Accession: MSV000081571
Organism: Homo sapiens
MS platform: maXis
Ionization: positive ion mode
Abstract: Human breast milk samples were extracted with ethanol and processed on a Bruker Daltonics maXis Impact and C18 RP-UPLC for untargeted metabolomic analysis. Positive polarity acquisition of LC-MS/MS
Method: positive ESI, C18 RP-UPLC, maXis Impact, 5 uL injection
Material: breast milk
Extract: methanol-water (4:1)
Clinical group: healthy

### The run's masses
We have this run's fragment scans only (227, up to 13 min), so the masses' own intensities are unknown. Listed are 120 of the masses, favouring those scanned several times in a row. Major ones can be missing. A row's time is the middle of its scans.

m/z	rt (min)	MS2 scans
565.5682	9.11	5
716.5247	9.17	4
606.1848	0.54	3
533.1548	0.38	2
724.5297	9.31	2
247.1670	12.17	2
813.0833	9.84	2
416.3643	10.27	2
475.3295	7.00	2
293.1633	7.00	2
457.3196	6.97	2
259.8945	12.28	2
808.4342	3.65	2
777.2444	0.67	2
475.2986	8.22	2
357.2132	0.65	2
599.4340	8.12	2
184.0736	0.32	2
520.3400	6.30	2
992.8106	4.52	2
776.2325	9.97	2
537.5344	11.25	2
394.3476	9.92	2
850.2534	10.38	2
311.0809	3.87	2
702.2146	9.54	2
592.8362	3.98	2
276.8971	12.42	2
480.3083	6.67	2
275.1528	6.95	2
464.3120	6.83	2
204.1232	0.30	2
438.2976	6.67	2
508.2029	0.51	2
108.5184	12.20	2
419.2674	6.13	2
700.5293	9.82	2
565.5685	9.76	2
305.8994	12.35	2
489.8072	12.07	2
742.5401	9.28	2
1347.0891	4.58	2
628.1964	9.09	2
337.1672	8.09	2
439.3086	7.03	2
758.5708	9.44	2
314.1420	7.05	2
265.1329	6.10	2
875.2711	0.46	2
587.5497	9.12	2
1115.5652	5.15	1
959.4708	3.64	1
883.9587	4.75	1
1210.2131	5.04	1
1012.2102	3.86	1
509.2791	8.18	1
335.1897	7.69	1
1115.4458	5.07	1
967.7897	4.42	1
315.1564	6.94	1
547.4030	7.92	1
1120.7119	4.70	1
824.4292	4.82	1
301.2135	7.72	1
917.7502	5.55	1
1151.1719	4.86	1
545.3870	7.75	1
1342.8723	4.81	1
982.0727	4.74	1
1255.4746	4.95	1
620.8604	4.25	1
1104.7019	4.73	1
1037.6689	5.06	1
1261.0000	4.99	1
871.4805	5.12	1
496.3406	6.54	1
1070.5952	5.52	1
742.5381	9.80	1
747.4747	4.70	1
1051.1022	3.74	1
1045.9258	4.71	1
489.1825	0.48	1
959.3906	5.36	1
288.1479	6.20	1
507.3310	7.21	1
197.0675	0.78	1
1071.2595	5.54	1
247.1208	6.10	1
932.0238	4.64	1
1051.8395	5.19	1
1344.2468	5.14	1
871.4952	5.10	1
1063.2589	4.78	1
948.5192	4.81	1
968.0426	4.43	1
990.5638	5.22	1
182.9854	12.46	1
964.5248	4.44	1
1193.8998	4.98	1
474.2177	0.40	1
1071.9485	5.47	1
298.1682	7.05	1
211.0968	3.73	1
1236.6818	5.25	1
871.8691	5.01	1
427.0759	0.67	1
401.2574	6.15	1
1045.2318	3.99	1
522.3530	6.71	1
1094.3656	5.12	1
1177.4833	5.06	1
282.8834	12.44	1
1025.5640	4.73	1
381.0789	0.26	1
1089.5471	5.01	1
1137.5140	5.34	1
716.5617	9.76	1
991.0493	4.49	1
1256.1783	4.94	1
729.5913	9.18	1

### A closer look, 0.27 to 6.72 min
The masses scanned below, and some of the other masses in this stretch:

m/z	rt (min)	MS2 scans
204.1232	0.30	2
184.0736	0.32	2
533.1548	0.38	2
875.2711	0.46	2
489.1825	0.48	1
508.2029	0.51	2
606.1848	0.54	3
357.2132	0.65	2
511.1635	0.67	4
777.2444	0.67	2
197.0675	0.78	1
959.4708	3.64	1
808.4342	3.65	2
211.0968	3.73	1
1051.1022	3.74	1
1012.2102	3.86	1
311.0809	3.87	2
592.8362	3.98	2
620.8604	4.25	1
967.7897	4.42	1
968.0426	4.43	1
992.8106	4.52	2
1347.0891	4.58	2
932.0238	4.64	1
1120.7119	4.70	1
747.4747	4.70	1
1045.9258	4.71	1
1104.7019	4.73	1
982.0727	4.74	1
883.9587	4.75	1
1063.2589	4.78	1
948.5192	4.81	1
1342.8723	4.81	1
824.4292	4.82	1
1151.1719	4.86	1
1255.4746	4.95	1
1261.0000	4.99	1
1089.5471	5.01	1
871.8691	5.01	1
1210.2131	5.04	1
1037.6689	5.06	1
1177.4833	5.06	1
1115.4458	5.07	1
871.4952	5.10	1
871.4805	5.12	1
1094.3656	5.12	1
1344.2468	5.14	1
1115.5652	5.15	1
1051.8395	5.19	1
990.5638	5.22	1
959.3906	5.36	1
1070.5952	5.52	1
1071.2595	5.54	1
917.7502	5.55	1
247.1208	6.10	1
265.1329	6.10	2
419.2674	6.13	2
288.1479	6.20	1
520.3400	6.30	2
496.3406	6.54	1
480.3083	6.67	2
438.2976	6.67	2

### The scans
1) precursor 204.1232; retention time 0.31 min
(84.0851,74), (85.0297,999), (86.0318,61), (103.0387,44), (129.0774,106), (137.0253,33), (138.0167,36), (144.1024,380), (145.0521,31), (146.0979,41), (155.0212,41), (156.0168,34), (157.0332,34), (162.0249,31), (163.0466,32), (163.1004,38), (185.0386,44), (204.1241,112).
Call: Ion formula C9H18NO4+; adduct and structure open. This scan alone may not settle the call.

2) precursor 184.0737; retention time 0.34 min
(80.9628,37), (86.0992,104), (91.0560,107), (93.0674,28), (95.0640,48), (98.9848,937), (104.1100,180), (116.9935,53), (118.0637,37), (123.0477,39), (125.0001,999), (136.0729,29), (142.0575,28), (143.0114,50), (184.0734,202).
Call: Ion formula C5H15NO4P+; adduct and structure open. This scan alone may not settle the call. Confidence 0.95.
Fragment ions: m/z 98.9848 H4O4P+ (C5H11N lost); m/z 125.0001 C2H6O4P+ (C3H9N lost); m/z 184.0734 precursor

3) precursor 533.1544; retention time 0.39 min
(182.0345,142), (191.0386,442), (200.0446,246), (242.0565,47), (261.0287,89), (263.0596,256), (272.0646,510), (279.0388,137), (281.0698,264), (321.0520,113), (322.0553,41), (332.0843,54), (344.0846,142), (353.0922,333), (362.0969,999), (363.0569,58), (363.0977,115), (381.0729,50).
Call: Tentative formulas, best first: C20H29N4O11S+ 0.15. Neutral losses: C6H12O6 to 353.0922.

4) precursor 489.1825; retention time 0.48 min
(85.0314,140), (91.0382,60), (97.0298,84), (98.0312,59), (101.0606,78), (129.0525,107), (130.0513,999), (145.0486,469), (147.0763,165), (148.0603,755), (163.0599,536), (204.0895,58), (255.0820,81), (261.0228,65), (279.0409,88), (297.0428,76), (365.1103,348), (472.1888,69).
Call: Best ion formula, uncertain: C18H33O15+. Another ion of the same compound would help confirm this. Much of the strong signal is not assigned to this ion.

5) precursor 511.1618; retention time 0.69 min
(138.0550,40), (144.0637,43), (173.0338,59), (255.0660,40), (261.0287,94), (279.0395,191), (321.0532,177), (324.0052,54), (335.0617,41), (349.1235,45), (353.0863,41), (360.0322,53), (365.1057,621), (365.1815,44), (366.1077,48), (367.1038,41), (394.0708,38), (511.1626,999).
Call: Ion C18H32NaO15+, likely [M+Na]+ of C18H32O15; structure open. Confidence 0.81.
Fragment ions: m/z 255.0660 C15H11O4+; m/z 353.0863 C16H17O9+; m/z 365.1057 C12H22NaO11+; m/z 365.1815 C16H29O9+; m/z 367.1038 C17H19O9+; m/z 511.1626 precursor

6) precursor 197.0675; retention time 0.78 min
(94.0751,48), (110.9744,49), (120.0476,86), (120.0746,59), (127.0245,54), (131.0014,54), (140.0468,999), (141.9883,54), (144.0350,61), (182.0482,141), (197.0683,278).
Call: Ion formula C7H9N4O3+; adduct and structure open. This scan alone may not settle the call.

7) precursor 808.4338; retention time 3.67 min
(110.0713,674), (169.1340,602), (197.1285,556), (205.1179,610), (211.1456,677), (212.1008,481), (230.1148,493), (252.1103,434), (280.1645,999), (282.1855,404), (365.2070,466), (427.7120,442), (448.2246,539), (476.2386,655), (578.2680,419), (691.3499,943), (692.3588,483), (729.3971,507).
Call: By mass alone: 169.1340 C9H17N2O+, 110.0713 C5H8N3+. Possible markers: 110.0713 (histidine immonium).

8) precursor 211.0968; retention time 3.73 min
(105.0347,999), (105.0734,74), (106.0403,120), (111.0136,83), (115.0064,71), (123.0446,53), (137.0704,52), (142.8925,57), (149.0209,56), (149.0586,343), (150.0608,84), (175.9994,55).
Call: Ion formula C11H15O4+; adduct and structure open. This scan alone may not settle the call.

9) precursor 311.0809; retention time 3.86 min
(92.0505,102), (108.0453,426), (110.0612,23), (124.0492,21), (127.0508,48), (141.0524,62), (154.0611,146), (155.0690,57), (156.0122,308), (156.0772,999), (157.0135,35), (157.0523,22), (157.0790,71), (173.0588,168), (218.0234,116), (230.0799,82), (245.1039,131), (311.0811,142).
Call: Likely Sulfadimethoxine, COc1cc(NS(=O)(=O)c2ccc(N)cc2)nc(OC)n1 (C12H14N4O4S, [M+H]+). Confidence 0.78. Class: Benzene and substituted derivatives.
Fragment ions: m/z 108.0453 C6H6NO+; m/z 127.0508 C5H7N2O2+; m/z 154.0611 C6H8N3O2+ from *Nc1cc(OC)nc(OC)n1; m/z 156.0122 C6H6NO2S+ from *S(=O)(=O)c1ccc(N)cc1; m/z 156.0772 C6H10N3O2+ from *Nc1cc(OC)nc(OC)n1; m/z 218.0234 C6H8N3O4S+ from *S(=O)(=O)Nc1cc(OC)nc(OC)n1; m/z 245.1039 C12H13N4O2+ (H2O2S lost); m/z 311.0811 precursor
Structure candidates for C12H14N4O4S [M+H]+, most likely first: 78% Sulfadimethoxine, COc1cc(NS(=O)(=O)c2ccc(N)cc2)nc(OC)n1; 9% sulphamoprine, COc1cc(OC)nc(NS(=O)(=O)c2ccc(N)cc2)n1; 5% Sulfadoxine, COc1ncnc(NS(=O)(=O)c2ccc(N)cc2)c1OC; 8% other

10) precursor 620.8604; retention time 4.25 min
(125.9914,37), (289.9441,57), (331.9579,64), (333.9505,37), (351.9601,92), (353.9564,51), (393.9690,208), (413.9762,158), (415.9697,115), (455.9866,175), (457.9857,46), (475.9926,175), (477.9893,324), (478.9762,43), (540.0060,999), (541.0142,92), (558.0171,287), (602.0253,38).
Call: Reads as inorganic or metal-containing ion. Confidence 0.80.

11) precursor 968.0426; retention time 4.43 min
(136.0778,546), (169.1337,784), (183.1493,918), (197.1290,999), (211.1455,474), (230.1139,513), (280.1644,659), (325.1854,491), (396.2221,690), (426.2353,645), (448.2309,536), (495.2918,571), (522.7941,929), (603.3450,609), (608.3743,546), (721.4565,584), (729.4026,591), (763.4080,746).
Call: By mass alone: 169.1337 C9H17N2O+.

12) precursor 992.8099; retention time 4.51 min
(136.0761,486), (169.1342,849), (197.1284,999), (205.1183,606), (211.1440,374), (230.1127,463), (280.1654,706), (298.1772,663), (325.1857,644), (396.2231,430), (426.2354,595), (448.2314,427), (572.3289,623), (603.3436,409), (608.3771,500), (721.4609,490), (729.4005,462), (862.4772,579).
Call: By mass alone: 169.1342 C9H17N2O+, 136.0761 C8H10NO+. Possible markers: 136.0761 (tyrosine immonium).

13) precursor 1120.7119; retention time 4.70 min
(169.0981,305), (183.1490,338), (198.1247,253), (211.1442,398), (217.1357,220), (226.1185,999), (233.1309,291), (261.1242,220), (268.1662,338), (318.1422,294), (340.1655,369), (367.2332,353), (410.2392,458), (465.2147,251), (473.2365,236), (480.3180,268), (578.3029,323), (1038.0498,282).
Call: Unknown.

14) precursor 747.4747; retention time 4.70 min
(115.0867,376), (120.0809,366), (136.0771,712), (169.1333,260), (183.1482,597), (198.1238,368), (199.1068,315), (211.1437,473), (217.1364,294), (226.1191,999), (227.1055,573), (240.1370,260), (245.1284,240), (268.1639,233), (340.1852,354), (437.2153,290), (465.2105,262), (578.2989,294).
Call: By mass alone: 120.0809 C8H10N+, 115.0867 C5H11N2O+. Possible markers: 120.0809 (phenylalanine immonium).

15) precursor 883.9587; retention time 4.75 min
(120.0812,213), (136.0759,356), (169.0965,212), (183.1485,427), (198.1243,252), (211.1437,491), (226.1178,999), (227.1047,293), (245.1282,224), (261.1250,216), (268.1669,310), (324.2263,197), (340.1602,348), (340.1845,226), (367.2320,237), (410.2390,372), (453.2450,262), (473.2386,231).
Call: By mass alone: 136.0759 C8H10NO+, 120.0812 C8H10N+. Possible markers: 136.0759 (tyrosine immonium), 120.0812 (phenylalanine immonium).

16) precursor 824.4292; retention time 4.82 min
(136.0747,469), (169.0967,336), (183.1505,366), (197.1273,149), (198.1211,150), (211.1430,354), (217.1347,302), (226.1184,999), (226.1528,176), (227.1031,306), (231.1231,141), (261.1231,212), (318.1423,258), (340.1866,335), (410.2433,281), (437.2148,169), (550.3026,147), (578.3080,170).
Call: Unknown.

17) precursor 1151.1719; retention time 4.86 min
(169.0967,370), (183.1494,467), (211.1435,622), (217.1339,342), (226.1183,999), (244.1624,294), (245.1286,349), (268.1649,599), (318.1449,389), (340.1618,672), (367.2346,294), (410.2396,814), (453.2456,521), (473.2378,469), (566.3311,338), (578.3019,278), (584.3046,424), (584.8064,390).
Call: Unassigned.

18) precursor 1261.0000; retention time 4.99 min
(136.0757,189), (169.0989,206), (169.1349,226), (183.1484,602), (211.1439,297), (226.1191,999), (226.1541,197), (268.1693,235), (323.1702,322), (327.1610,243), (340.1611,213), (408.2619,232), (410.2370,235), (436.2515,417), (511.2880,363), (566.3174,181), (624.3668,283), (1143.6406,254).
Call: By mass alone: 136.0757 C8H10NO+. Possible markers: 136.0757 (tyrosine immonium).

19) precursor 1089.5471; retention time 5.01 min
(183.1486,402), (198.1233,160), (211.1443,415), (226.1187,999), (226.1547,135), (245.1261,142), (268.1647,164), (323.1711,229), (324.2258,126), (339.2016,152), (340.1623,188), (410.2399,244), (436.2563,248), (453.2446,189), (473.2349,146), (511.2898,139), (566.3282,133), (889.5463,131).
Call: Unassigned.

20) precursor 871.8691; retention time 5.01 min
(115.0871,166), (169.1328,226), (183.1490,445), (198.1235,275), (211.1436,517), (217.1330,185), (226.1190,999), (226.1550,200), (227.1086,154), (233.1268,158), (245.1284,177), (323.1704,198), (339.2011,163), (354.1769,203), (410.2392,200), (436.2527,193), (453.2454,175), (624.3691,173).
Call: By mass alone: 115.0871 C5H11N2O+.

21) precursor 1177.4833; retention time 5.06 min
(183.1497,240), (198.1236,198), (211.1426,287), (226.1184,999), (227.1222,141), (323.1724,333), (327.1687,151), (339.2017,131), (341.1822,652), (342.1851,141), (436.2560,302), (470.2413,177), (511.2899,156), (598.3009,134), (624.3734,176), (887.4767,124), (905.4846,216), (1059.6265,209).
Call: Unassigned.

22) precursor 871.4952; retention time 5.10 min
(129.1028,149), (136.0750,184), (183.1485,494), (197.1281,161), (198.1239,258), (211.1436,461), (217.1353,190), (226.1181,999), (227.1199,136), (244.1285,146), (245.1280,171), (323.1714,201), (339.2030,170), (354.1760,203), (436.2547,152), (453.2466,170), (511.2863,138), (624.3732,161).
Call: By mass alone: 129.1028 C6H13N2O+.

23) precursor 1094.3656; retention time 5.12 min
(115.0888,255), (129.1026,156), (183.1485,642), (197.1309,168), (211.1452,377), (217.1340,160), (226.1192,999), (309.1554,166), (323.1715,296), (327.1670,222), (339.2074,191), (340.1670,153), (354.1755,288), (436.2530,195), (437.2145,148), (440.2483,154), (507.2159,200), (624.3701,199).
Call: By mass alone: 129.1026 C6H13N2O+.

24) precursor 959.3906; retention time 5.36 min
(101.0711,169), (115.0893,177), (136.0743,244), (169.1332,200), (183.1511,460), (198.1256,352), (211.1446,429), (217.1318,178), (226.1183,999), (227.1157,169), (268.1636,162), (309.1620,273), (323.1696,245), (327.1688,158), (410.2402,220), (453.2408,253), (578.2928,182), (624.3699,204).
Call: By mass alone: 101.0711 C4H9N2O+.

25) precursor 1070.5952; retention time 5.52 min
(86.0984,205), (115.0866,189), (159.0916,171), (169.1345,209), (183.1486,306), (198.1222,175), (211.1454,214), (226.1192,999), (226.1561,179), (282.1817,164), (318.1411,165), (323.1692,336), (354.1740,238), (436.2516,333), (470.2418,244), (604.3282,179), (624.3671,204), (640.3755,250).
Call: By mass alone: 159.0916 C10H11N2+, 115.0866 C5H11N2O+. Possible markers: 159.0916 (tryptophan immonium).

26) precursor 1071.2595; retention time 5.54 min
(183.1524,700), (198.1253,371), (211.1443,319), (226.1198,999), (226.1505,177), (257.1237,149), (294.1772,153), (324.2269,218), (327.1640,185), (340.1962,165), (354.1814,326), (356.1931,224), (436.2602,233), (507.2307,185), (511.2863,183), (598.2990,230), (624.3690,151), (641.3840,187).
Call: No confident match or formula.

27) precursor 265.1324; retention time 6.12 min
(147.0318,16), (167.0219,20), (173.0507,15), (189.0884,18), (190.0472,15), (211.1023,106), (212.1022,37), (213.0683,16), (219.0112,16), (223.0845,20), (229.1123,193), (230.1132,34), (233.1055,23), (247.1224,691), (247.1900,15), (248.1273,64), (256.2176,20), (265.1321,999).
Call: Best ion formula, uncertain: C17H17N2O+. This scan alone may not settle the call. Confidence 0.68.
Fragment ions: m/z 247.1224 C17H15N2+ (H2O lost); m/z 265.1321 precursor

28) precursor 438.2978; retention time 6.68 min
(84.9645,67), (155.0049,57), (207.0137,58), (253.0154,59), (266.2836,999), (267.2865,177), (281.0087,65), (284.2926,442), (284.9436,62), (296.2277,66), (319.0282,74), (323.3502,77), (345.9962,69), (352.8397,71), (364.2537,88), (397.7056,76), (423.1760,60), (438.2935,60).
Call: Probably LPE O-16:1, C21H44NO6P, as [M+H]+. Confidence 0.76.
Fragment ions: m/z 266.2836 C18H36N+; m/z 438.2935 precursor

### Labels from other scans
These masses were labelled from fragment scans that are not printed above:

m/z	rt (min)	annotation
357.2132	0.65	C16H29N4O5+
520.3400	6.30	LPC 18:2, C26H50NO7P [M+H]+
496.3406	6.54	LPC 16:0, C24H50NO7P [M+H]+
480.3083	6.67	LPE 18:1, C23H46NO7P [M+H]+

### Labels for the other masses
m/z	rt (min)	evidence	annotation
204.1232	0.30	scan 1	probably C9H18NO4+
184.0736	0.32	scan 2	probably C5H15NO4P+
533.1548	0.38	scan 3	unknown
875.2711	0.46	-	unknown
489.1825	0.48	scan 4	tentatively C18H33O15+ (the spectrum may be mixed)
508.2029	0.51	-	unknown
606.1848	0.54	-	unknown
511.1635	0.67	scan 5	probably C18H32O15 [M+Na]+
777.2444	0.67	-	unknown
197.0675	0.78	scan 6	probably C7H9N4O3+
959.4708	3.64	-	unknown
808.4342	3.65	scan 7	unknown
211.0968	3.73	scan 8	probably C11H15O4+
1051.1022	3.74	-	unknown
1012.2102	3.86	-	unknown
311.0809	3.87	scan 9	likely Sulfadimethoxine, C12H14N4O4S [M+H]+, often an added standard
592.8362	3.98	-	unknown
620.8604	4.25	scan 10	probably an inorganic or metal-containing ion
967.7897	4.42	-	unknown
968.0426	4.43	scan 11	unknown
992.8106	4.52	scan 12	unknown
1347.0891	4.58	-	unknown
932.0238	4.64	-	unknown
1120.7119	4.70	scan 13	unknown
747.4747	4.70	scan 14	unknown
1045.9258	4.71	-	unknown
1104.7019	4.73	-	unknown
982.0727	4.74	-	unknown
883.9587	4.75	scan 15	unknown
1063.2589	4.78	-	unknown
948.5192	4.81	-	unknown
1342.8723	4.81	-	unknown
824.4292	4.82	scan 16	unknown
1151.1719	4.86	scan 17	unknown
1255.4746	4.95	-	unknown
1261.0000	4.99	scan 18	unknown
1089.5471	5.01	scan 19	unknown
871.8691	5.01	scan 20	unknown
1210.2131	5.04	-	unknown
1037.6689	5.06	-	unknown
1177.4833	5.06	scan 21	unknown
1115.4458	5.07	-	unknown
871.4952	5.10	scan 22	unknown
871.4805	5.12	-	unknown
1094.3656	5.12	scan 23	unknown
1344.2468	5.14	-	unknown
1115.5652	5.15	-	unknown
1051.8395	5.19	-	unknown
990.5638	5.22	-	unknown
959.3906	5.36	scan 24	unknown
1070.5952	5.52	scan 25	unknown
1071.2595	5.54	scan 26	unknown
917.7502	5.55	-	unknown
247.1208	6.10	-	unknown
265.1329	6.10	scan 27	tentatively C17H17N2O+
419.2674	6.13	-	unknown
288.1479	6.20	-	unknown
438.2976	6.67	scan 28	likely LPE O-16:1, C21H44NO6P [M+H]+